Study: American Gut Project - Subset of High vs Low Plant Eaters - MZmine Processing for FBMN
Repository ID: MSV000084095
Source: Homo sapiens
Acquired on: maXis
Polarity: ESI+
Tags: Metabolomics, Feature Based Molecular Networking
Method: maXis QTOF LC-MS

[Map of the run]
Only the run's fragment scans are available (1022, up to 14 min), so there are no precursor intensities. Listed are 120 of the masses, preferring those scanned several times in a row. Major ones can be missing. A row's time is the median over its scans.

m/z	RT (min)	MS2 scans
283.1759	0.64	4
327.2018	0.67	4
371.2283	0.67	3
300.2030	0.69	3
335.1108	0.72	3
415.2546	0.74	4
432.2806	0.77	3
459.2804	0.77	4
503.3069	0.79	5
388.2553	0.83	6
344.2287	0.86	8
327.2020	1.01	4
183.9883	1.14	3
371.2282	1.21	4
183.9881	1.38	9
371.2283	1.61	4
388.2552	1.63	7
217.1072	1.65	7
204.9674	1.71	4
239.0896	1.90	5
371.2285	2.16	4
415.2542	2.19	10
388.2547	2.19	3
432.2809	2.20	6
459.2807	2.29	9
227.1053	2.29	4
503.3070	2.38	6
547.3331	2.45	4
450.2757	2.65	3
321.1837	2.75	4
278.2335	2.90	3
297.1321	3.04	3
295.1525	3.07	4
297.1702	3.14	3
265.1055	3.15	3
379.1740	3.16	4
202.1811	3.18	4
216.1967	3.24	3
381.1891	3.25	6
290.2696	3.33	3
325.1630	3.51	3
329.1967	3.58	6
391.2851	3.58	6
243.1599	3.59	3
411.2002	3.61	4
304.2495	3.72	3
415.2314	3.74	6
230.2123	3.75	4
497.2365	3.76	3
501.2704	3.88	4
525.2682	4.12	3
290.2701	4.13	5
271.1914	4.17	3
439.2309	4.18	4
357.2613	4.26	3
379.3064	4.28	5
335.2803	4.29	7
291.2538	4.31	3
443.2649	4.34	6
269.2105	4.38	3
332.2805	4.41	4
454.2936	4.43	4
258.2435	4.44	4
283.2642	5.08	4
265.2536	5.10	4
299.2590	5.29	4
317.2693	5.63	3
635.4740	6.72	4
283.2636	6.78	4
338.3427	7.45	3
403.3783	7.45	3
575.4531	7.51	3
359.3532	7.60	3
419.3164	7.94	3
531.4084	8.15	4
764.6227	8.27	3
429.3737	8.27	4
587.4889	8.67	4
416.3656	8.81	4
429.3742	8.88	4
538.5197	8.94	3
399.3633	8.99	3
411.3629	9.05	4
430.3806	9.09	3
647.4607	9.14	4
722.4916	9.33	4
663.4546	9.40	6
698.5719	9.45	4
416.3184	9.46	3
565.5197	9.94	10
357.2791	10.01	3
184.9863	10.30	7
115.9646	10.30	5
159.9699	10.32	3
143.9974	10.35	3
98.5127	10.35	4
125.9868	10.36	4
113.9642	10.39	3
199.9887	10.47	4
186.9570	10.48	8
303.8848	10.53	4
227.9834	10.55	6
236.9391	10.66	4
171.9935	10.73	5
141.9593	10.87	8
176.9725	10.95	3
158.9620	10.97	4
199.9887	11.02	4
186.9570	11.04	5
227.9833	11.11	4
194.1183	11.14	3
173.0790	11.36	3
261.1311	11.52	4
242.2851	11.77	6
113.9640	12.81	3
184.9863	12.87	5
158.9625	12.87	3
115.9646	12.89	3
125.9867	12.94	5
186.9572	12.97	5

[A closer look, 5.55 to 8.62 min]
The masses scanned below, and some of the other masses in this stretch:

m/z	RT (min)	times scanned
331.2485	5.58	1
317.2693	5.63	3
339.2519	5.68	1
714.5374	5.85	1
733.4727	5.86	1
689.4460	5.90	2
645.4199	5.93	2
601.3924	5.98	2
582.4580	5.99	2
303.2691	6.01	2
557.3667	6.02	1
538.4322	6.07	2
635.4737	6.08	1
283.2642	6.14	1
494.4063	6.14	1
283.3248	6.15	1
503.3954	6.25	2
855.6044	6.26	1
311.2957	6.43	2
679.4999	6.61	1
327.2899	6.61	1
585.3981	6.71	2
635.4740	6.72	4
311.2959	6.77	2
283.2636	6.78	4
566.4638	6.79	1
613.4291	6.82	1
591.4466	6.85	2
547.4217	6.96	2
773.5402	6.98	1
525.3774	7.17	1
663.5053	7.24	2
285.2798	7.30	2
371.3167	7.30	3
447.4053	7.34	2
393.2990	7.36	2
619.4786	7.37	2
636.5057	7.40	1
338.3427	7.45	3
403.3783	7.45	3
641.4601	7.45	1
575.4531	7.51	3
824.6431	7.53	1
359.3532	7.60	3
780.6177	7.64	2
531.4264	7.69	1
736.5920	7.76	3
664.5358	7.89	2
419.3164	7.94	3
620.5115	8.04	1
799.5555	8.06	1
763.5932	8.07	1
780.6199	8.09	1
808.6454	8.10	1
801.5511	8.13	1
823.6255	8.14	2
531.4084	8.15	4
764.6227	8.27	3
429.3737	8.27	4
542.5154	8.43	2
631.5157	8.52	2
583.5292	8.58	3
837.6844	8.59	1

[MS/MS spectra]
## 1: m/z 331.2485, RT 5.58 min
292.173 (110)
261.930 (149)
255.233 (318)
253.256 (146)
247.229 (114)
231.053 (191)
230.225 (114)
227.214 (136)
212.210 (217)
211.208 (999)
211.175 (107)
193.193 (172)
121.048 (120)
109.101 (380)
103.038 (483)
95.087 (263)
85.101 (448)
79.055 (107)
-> Small ions: 109.101 C8H13+, 85.101 C6H13+, 79.055 C6H7+.

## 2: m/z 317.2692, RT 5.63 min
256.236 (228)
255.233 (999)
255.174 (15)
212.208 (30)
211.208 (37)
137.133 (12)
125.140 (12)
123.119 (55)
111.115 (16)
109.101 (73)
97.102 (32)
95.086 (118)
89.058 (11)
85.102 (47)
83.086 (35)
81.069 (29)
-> [M+H]+ of C18H36O4; probably 2-(2-hydroxyethoxy)ethyl tetradecanoate, CCCCCCCCCCCCCC(=O)OCCOCCO or a near isomer. Estimated probability 0.73. Class: Fatty Acyls.
Peak formulas, by exact mass: 255.233 = C16H31O2+ (C2H6O2 lost); 109.101 = C8H13+; 95.086 = C7H11+; 85.102 = C6H13+

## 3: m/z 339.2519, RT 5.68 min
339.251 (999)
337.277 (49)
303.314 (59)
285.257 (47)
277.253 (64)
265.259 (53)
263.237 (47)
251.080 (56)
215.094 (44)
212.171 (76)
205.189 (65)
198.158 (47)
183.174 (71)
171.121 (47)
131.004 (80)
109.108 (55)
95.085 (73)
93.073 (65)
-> Elutes with scan 2, and together they fit one molecule, C18H36O4, as [M+H]+ there and [M+Na]+ here. The ion is then C18H36NaO4+.

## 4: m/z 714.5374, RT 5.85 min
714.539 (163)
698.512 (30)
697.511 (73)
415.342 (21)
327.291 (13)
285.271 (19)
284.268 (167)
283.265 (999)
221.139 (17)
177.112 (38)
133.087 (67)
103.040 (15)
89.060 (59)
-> [M+NH4]+ of C36H72O12; probably CCCCCCCCCCCCCCCC(=O)OCCOCCOCCOCCOCCOCCOCCOCCOCCOCCO or a near isomer. Estimated probability 0.73. Class: Fatty Acyls.
Peak formulas, by exact mass: 714.539 = precursor; 697.511 = C36H73O12+ (NH3 lost); 283.265 = C18H35O2+; 133.087 = C6H13O3+; 89.060 = C4H9O2+

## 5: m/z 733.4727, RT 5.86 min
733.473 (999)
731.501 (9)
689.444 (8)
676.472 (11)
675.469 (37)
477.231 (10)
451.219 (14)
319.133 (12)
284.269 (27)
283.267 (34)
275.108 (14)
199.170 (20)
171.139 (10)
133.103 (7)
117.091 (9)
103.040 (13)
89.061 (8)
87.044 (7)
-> Ion formula probably C36H70NaO13+. A better scan would help confirm this. Estimated probability 0.72.
Structure candidates for C36H70O13 [M+Na]+, most likely first: CCCCCCCC(=O)OCCOCCOCCOCCOCCOCCOCCOCCOCCOCCOC(=O)CCCCCCC, p=0.16; CCCCC(CC)C(=O)OCCOCCOCCOCCOCCOCCOCCOCCOCCOCCOC(=O)C(CC)CCCC, p=0.15; CCCCCCCC(=O)OCCOCCOCCOCCOCCOCCOCCOCCOCCOCCOC(=O)C(CC)CCCC, p=0.07; something else, p=0.62
Peak formulas, by exact mass: 733.473 = precursor; 689.444 = C34H66NaO12+ (C2H4O lost); 477.231 = C20H38NaO11+; 275.108 = C19H15O2+; 199.170 = C12H23O2+; 171.139 = C10H19O2+; 117.091 = C6H13O2+; 103.040 = C4H7O3+; 87.044 = C4H7O2+

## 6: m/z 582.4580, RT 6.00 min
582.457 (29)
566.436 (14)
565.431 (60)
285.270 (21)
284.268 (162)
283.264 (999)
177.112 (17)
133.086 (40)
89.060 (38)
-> [M+NH4]+ of C30H60O9; probably CCCCCCCCCCCCCCCC(=O)OCCOCCOCCOCCOCCOCCOCCO or a near isomer. Estimated probability 0.75. Class: Fatty Acyls.
Peak formulas, by exact mass: 582.457 = precursor; 565.431 = C30H61O9+ (NH3 lost); 283.264 = C18H35O2+

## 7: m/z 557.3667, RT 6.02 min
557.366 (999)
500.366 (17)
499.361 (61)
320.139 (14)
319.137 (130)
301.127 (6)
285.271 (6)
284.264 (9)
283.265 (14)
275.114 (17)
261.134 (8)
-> [M+Na]+ of C28H54O9; probably CCCCCCCCCCCCCCCC(=O)OCCOCCOCCOCCOCCOCC(=O)O or a near isomer. Estimated probability 0.74. Class: Carboxylic acids and derivatives.
Peak formulas, by exact mass: 557.366 = precursor; 499.361 = C26H52NaO7+ (C2H2O2 lost); 319.137 = C12H24NaO8+; 301.127 = C12H22NaO7+; 283.265 = C18H35O2+; 275.114 = C12H19O7+; 261.134 = C12H21O6+

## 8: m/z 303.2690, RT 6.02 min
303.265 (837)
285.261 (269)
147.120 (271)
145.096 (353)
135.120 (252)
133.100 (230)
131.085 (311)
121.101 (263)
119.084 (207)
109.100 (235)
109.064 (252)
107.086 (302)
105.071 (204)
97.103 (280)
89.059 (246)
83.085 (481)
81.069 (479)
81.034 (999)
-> Formula candidates: C21H35O+ 0.87. Under C21H35O+: peaks explained: 121.101 C9H13+, 107.086 C8H11+, 105.071 C8H9+, 83.085 C6H11+, 81.069 C6H9+, 81.034 C5H5O+.

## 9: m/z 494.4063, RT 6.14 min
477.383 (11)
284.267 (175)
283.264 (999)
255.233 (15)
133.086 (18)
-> Ion formula C26H56NO7+; adduct and structure open. Some main peaks are unassigned, so the spectrum may be mixed.

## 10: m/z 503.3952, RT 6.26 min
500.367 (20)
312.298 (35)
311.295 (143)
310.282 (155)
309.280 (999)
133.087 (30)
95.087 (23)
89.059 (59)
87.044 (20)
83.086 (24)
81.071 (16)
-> C28H55O7+; most likely C28H54O7 as [M+H]+. No structure assigned. Estimated probability 0.82. Class: Fatty Acyls.
Peak formulas, by exact mass: 311.295 = C20H39O2+; 309.280 = C20H37O2+

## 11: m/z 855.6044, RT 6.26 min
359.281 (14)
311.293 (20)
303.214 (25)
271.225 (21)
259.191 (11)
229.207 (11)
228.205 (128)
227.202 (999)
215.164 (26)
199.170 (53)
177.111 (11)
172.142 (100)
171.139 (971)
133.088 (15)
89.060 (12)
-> [M+H]+ of C44H86O15; a weak lead is CCCCCCCCCCCC(=O)OCCOCCOCCOCCOCCOCCOCCOCCOCCOCCOCCOCCOC(=O)CCCCCCC or something close to it. Estimated probability 0.52.
Structure candidates for C44H86O15 [M+H]+, most likely first: CCCCCCCCCCCC(=O)OCCOCCOCCOCCOCCOCCOCCOCCOCCOCCOCCOCCOC(=O)CCCCCCC, p=0.42; CCCCCCCCCCCC(=O)OCCOCCOCCOCCOCCOCCOCCOCCOCCOCCOCCOCCOC(=O)C(CC)CCCC, p=0.05; something else, p=0.53
Peak formulas, by exact mass: 227.202 = C14H27O2+; 199.170 = C12H23O2+; 171.139 = C10H19O2+

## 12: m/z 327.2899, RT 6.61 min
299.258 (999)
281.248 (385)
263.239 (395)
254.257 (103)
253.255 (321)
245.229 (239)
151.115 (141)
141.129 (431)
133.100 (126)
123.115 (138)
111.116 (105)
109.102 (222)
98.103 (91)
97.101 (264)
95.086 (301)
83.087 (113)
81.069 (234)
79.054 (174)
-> C20H39O3+; most likely C20H38O3 as [M+H]+. No structure assigned. Estimated probability 0.96.
Structure candidates for C20H38O3 [M+H]+, most likely first: ethyl 10-oxooctadecanoate, CCCCCCCCC(=O)CCCCCCCCC(=O)OCC, p=0.25; something else, p=0.75
Peak formulas, by exact mass: 299.258 = C18H35O3+ (C2H4 lost); 281.248 = C18H33O2+ (C2H6O lost); 263.239 = C18H31O+; 253.255 = C17H33O+ (C3H6O2 lost); 109.102 = C8H13+; 97.101 = C7H13+; 95.086 = C7H11+; 83.087 = C6H11+; 79.054 = C6H7+

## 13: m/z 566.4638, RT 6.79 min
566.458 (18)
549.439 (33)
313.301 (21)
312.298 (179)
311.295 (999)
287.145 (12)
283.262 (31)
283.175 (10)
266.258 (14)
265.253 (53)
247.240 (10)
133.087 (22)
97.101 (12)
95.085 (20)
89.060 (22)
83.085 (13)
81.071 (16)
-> [M+NH4]+ of C30H60O8; probably CCCCCCCCCCCCCCCCCC(=O)OCCOCCOCCOCCOCCOCCO or a near isomer. Estimated probability 0.71.
Peak formulas, by exact mass: 566.458 = precursor; 311.295 = C20H39O2+; 265.253 = C18H33O+

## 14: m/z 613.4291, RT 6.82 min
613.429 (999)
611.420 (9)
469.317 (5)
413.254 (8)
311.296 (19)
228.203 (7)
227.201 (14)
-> C32H62NaO9+; most likely C32H62O9 as [M+Na]+. No structure assigned. Estimated probability 0.93.
Structure candidates for C32H62O9 [M+Na]+, most likely first: CCCCCCCCCCCC(=O)OCCOCCOCCOCCOCCOCCOC(=O)CCCCCCC, p=0.45; CCCCCCCCCCCC(=O)OCCOCCOCCOCCOCCOCCOC(=O)C(CC)CCCC, p=0.25; something else, p=0.30
Peak formulas, by exact mass: 613.429 = precursor; 469.317 = C24H46NaO7+; 413.254 = C20H38NaO7+; 311.296 = C20H39O2+; 227.201 = C14H27O2+

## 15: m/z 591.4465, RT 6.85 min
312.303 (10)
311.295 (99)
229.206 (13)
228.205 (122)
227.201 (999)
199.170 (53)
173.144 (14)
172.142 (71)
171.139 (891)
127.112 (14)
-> Appears at about the same time as scan 14, and the two masses fit one molecule, C32H62O9, as [M+Na]+ there and [M+H]+ here. [M+H]+ of C32H62O9; probably CCCCCCCCCCCC(=O)OCCOCCOCCOCCOCCOCCOC(=O)CCCCCCC or a near isomer. Estimated probability 0.73.
Peak formulas, by exact mass: 311.295 = C20H39O2+; 227.201 = C14H27O2+; 199.170 = C12H23O2+; 171.139 = C10H19O2+

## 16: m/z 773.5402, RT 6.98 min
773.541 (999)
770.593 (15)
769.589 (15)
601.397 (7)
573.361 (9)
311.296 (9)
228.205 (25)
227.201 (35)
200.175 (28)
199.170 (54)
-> Ion formula probably C40H78NaO12+. Another ion of the same compound would help confirm this. Estimated probability 0.60.
Peak formulas, by exact mass: 773.541 = precursor; 601.397 = C30H58NaO10+; 573.361 = C28H54NaO10+; 311.296 = C20H39O2+; 227.201 = C14H27O2+; 199.170 = C12H23O2+

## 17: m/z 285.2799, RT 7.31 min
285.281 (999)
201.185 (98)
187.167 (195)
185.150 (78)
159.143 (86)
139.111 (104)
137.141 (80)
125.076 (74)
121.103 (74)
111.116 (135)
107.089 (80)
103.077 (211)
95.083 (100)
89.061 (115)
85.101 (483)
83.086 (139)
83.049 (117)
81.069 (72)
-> Ion formula probably C18H37O2+.

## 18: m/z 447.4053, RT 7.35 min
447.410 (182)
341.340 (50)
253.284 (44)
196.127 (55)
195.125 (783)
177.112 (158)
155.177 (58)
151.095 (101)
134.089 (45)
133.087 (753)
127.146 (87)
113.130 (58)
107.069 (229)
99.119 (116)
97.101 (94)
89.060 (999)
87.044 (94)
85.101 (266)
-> C26H55O5+; most likely C26H54O5 as [M+H]+. No structure assigned. Estimated probability 0.94.
Structure candidates for C26H54O5 [M+H]+, most likely first: 2-[2-[2-(2-octadecoxyethoxy)ethoxy]ethoxy]ethanol, CCCCCCCCCCCCCCCCCCOCCOCCOCCOCCO, p=0.49; something else, p=0.51
Peak formulas, by exact mass: 447.410 = precursor; 97.101 = C7H13+; 87.044 = C4H7O2+; 85.101 = C6H13+

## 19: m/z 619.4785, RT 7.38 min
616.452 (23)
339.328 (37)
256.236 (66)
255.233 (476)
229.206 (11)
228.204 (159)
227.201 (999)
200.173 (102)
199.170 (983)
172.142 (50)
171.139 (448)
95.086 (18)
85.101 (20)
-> Ion formula C34H67O9+; adduct and structure open. Another ion of the same compound would help confirm this. Estimated probability 0.94.
Peak formulas, by exact mass: 255.233 = C16H31O2+; 227.201 = C14H27O2+; 199.170 = C12H23O2+; 171.139 = C10H19O2+

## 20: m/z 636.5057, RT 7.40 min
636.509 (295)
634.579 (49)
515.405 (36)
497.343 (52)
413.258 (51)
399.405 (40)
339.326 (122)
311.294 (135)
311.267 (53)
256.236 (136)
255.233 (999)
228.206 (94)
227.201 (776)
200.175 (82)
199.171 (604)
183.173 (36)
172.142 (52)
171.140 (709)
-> C34H70NO9+; most likely C34H66O9 as [M+NH4]+. No structure assigned. Estimated probability 0.94.
Structure candidates for C34H66O9 [M+NH4]+, most likely first: CCCCCCCCCCCCCC(=O)OCCOCCOCCOCCOCCOCCOC(=O)CCCCCCC (in silico), p=0.20; CCCCCCCCCCCC(=O)OCCOCCOCCOCCOCCOCCOC(=O)CCCCCCCCC, p=0.03; something else, p=0.77
Peak formulas, by exact mass: 636.509 = precursor; 339.326 = C22H43O2+; 311.294 = C20H39O2+; 255.233 = C16H31O2+; 227.201 = C14H27O2+; 199.171 = C12H23O2+; 171.140 = C10H19O2+

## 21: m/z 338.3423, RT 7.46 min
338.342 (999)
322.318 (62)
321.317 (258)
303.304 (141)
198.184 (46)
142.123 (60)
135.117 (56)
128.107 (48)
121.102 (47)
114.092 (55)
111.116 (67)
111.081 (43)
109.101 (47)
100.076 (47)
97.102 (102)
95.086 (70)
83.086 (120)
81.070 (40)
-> Lipid FA 22:1 amide (C22H43NO, [M+H]+), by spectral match.
Peak formulas, by exact mass: 338.342 = precursor; 321.317 = C22H41O+ (NH3 lost); 303.304 = C22H39+ (H2O + NH3 lost); 142.123 = C8H16NO+; 135.117 = C10H15+; 128.107 = C7H14NO+; 121.102 = C9H13+; 114.092 = C6H12NO+; 111.081 = C7H11O+; 109.101 = C8H13+; 100.076 = C5H10NO+; 97.102 = C7H13+; 95.086 = C7H11+; 83.086 = C6H11+; 81.070 = C6H9+

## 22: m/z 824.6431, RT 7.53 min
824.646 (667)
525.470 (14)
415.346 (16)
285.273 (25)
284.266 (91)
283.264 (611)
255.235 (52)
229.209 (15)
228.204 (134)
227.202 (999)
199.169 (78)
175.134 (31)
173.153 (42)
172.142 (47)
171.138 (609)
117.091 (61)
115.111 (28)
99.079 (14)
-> C44H90NO12+; most likely C44H86O12 as [M+NH4]+. No structure assigned. Estimated probability 0.78.
Structure candidates for C44H86O12 [M+NH4]+, most likely first: CCCCCCCCCCCCCC(=O)OCCOCCOCCOCCOCCOCCOCCOCCOCCOC(=O)CCCCCCCCCCC (in silico), p=0.19; something else, p=0.81
Peak formulas, by exact mass: 824.646 = precursor; 283.264 = C18H35O2+; 227.202 = C14H27O2+; 199.169 = C12H23O2+; 173.153 = C10H21O2+; 171.138 = C10H19O2+; 117.091 = C6H13O2+

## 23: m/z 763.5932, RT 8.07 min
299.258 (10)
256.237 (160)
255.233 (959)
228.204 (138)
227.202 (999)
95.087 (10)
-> Ion formula probably C42H83O11+. Another ion of the same compound would help confirm this. Estimated probability 0.88.
Peak formulas, by exact mass: 255.233 = C16H31O2+; 227.202 = C14H27O2+

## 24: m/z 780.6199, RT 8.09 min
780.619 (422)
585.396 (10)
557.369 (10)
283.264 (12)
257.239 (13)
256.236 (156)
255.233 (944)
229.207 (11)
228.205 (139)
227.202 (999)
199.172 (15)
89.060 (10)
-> C42H86NO11+; most likely C42H82O11 as [M+NH4]+. No structure assigned. Estimated probability 0.95. Class: Glycerolipids.
Structure candidates for C42H82O11 [M+NH4]+, most likely first: CCCCCCCCCCCCCC(=O)OCCOCCOCCOCCOCCOCCOCCOCCOC(=O)CCCCCCCCCCC (in silico), p=0.21; something else, p=0.79
Peak formulas, by exact mass: 780.619 = precursor; 255.233 = C16H31O2+; 227.202 = C14H27O2+

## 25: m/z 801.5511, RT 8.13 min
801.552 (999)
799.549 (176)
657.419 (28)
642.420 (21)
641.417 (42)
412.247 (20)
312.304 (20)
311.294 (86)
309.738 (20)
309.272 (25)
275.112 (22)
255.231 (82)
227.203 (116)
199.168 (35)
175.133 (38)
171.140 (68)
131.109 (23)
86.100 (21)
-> Elutes with scan 24, and together they fit one molecule, C42H82O11, as [M+NH4]+ there and [M+K]+ here. That would make the ion C42H82KO11+.

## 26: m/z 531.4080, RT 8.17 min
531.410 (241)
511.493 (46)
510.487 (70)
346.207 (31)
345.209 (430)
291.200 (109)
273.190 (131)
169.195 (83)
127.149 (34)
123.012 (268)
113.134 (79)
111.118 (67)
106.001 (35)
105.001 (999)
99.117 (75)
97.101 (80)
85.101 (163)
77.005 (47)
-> C30H58O5S, [M+H]+, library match (level 2). SMILES CCCCCCCCCCCCOC(=O)CCSCCC(=O)OCCCCCCC(O)CCCCC Branching and double-bond position are not determined by this spectrum.
Peak formulas, by exact mass: 531.410 = precursor; 345.209 = C18H33O4S+; 291.200 = C15H31O3S+; 273.190 = C15H29O2S+; 169.195 = C12H25+; 127.149 = C9H19+; 123.012 = C3H7O3S+; 111.118 = C8H15+; 105.001 = C3H5O2S+; 99.117 = C7H15+; 97.101 = C7H13+; 85.101 = C6H13+; 77.005 = C2H5OS+

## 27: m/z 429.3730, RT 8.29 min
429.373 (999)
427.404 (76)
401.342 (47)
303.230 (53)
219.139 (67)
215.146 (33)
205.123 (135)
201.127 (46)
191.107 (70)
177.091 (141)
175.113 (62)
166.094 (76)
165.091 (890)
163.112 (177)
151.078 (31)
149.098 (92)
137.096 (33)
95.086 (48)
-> Ion formula C29H49O2+; adduct and structure open. Estimated probability 0.99. Class: Prenol lipids.
Structure candidates, most likely first: Cc1c(C)c2c(c(C)c1O)C=CC(C)(CCCC(C)CCCC(C)CCCC(C)C)O2 as [M+H]+, p=0.12; Tocopherylquinone, CC1=C(C)C(=O)C(CCC(C)(O)CCCC(C)CCCC(C)CCCC(C)C)=C(C)C1=O as [M+H-H2O]+, p=0.09; Cc1c(C)c2c(c(C)c1O)CCC(C)(CCCC(C)CCCC(C)CCCC(C)(C)O)O2 as [M+H-H2O]+, p=0.04; 13-hydroxy-alpha-tocopherol, Cc1c(C)c2c(c(C)c1O)CCC(C)(CCCC(C)CCCC(C)CCCC(C)CO)O2 as [M+H-H2O]+, p=0.03; something else, p=0.72
Peak formulas, by exact mass: 429.373 = precursor; 401.342 = C27H45O2+ (C2H4 lost); 219.139 = C14H19O2+; 205.123 = C13H17O2+; 201.127 = C14H17O+; 191.107 = C12H15O2+; 177.091 = C11H13O2+; 175.113 = C12H15O+; 165.091 = C10H13O2+; 163.112 = C11H15O+; 149.098 = C10H13O+; 95.086 = C7H11+

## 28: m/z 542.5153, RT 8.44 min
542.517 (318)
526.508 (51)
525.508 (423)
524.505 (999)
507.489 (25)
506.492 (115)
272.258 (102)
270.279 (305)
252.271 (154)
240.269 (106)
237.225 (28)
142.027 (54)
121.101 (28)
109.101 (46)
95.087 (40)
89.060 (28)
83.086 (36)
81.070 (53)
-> C33H68NO4+; most likely C33H67NO4 as [M+H]+. No structure assigned. Estimated probability 0.97. Class: Sphingolipids.
Peak formulas, by exact mass: 542.517 = precursor; 524.505 = C33H66NO3+ (H2O lost); 272.258 = C16H34NO2+; 270.279 = C17H36NO+; 252.271 = C17H34N+; 240.269 = C16H34N+; 109.101 = C8H13+; 81.070 = C6H9+

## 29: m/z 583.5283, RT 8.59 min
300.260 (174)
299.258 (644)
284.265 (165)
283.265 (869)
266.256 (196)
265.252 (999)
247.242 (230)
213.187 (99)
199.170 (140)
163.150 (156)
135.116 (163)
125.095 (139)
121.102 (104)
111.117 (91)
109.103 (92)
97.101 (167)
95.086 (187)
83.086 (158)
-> C36H71O5+; most likely C36H70O5 as [M+H]+. No structure assigned. Estimated probability 0.94. Class: Fatty Acyls.
Structure candidates for C36H70O5 [M+H]+, most likely first: 12-(12-hydroxyoctadecanoyloxy)octadecanoic acid, CCCCCCC(O)CCCCCCCCCCC(=O)OC(CCCCCC)CCCCCCCCCCC(=O)O, p=0.13; 12-(7-hydroxyoctadecanoyloxy)octadecanoic acid, CCCCCCCCCCCC(O)CCCCCC(=O)OC(CCCCCC)CCCCCCCCCCC(=O)O, p=0.06; something else, p=0.81
Peak formulas, by exact mass: 299.258 = C18H35O3+; 283.265 = C18H35O2+; 265.252 = C18H33O+; 247.242 = C18H31+; 199.170 = C12H23O2+; 135.116 = C10H15+; 121.102 = C9H13+; 111.117 = C8H15+; 97.101 = C7H13+; 95.086 = C7H11+; 83.086 = C6H11+

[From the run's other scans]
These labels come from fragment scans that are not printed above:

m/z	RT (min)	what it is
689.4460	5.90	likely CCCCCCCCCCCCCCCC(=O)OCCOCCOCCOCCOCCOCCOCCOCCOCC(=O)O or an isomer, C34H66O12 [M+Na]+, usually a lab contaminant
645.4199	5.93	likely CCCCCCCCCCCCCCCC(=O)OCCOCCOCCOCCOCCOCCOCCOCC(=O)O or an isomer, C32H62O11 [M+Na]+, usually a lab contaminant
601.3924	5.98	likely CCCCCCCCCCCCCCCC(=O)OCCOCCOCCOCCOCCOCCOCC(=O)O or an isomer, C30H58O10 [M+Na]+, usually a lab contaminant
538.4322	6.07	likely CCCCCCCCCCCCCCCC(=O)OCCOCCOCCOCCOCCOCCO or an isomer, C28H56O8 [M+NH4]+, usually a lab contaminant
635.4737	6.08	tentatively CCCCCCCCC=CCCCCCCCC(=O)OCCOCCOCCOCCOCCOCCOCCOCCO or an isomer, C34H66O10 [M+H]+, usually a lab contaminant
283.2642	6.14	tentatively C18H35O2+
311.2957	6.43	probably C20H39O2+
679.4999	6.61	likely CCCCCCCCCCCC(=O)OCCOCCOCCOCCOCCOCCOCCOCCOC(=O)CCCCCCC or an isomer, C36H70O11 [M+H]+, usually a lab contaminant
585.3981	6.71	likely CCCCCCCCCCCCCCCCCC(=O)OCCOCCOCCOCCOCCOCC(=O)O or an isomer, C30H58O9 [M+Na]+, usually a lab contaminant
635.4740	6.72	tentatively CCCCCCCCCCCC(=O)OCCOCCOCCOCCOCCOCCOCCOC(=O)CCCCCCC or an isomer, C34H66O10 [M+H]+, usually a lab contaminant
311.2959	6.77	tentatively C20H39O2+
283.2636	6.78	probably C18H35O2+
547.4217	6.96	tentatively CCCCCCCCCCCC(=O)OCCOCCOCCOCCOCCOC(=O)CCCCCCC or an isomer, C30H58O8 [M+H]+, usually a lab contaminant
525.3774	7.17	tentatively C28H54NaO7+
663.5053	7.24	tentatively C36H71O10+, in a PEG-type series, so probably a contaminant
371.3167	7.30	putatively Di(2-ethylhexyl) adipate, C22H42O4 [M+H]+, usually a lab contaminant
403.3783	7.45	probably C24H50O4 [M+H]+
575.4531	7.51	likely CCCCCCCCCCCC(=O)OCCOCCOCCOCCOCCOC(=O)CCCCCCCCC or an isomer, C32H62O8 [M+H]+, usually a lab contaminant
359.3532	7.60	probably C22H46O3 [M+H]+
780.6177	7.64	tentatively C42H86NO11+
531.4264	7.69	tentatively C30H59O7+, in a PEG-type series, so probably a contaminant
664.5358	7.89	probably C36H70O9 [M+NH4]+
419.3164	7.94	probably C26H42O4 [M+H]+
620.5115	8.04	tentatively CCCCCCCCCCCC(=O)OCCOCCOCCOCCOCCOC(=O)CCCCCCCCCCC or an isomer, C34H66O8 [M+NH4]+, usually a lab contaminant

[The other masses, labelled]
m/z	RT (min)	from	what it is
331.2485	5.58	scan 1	not assigned
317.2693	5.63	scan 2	likely 2-(2-hydroxyethoxy)ethyl tetradecanoate or an isomer, C18H36O4 [M+H]+, usually a lab contaminant
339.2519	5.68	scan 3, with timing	probably [M+Na]+ of the molecule that gives 317.2693 (likely 2-(2-hydroxyethoxy)ethyl tetradecanoate or an isomer), usually a lab contaminant
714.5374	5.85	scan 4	likely CCCCCCCCCCCCCCCC(=O)OCCOCCOCCOCCOCCOCCOCCOCCOCCOCCO or an isomer, C36H72O12 [M+NH4]+, usually a lab contaminant
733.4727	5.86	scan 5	tentatively C36H70NaO13+, in a PEG-type series, so probably a contaminant
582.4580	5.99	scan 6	likely CCCCCCCCCCCCCCCC(=O)OCCOCCOCCOCCOCCOCCOCCO or an isomer, C30H60O9 [M+NH4]+, usually a lab contaminant
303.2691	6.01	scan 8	not assigned
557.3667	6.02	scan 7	likely CCCCCCCCCCCCCCCC(=O)OCCOCCOCCOCCOCCOCC(=O)O or an isomer, C28H54O9 [M+Na]+, usually a lab contaminant
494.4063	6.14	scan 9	probably C26H56NO7+ (the spectrum may be mixed)
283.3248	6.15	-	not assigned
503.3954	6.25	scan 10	probably C28H54O7 [M+H]+
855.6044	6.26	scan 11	tentatively CCCCCCCCCCCC(=O)OCCOCCOCCOCCOCCOCCOCCOCCOCCOCCOCCOCCOC(=O)CCCCCCC or an isomer, C44H86O15 [M+H]+, usually a lab contaminant
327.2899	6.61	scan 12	probably C20H38O3 [M+H]+
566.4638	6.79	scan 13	likely CCCCCCCCCCCCCCCCCC(=O)OCCOCCOCCOCCOCCOCCO or an isomer, C30H60O8 [M+NH4]+, usually a lab contaminant
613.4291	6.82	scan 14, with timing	probably [M+Na]+ of the molecule that gives 591.4466 (C32H62O9), usually a lab contaminant
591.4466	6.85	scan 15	likely CCCCCCCCCCCC(=O)OCCOCCOCCOCCOCCOCCOC(=O)CCCCCCC or an isomer, C32H62O9 [M+H]+, usually a lab contaminant
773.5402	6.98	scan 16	tentatively C40H78NaO12+
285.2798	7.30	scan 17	tentatively C18H37O2+
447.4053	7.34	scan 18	probably C26H54O5 [M+H]+
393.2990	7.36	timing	probably [M+Na]+ of the molecule that gives 371.3167 (putatively Di(2-ethylhexyl) adipate), usually a lab contaminant
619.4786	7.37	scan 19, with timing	probably [M+H]+ of the molecule that gives 636.5057 (C34H66O9)
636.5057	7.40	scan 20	probably C34H66O9 [M+NH4]+
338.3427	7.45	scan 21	putatively FA 22:1 amide, C22H43NO [M+H]+, usually a lab contaminant
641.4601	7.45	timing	probably [M+Na]+ of the molecule that gives 636.5057 (C34H66O9)
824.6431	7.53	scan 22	probably C44H86O12 [M+NH4]+
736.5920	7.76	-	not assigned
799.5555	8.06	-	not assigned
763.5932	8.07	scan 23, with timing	probably [M+H]+ of the molecule that gives 780.6199 (C42H82O11)
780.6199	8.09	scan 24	probably C42H82O11 [M+NH4]+
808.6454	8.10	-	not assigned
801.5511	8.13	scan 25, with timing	probably [M+K]+ of the molecule that gives 780.6199 (C42H82O11)
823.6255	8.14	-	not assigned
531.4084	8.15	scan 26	putatively CCCCCCCCCCCCOC(=O)CCSCCC(=O)OCCCCCCC(O)CCCCC or an isomer, C30H58O5S [M+H]+, usually a lab contaminant
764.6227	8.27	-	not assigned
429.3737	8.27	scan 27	C29H49O2+
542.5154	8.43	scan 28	probably C33H67NO4 [M+H]+
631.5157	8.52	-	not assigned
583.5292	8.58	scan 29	probably C36H70O5 [M+H]+
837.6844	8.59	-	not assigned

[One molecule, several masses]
- At 5.63 min, 2 masses probably come from one molecule, likely 2-(2-hydroxyethoxy)ethyl tetradecanoate or an isomer (C18H36O4), usually a lab contaminant: 317.2693 [M+H]+ and 339.2519 [M+Na]+.
- At 6.85 min, 2 masses probably come from one molecule, likely CCCCCCCCCCCC(=O)OCCOCCOCCOCCOCCOCCOC(=O)CCCCCCC or an isomer (C32H62O9), usually a lab contaminant: 591.4466 [M+H]+ and 613.4291 [M+Na]+.
- At 7.30 min, 2 masses probably come from one molecule, putatively Di(2-ethylhexyl) adipate (C22H42O4), usually a lab contaminant: 371.3167 [M+H]+ and 393.2990 [M+Na]+.
- At 7.40 min, 3 masses probably come from one molecule, C34H66O9: 636.5057 [M+NH4]+, 619.4786 [M+H]+ and 641.4601 [M+Na]+.
- At 8.09 min, 3 masses probably come from one molecule, C42H82O11: 780.6199 [M+NH4]+, 763.5932 [M+H]+ and 801.5511 [M+K]+.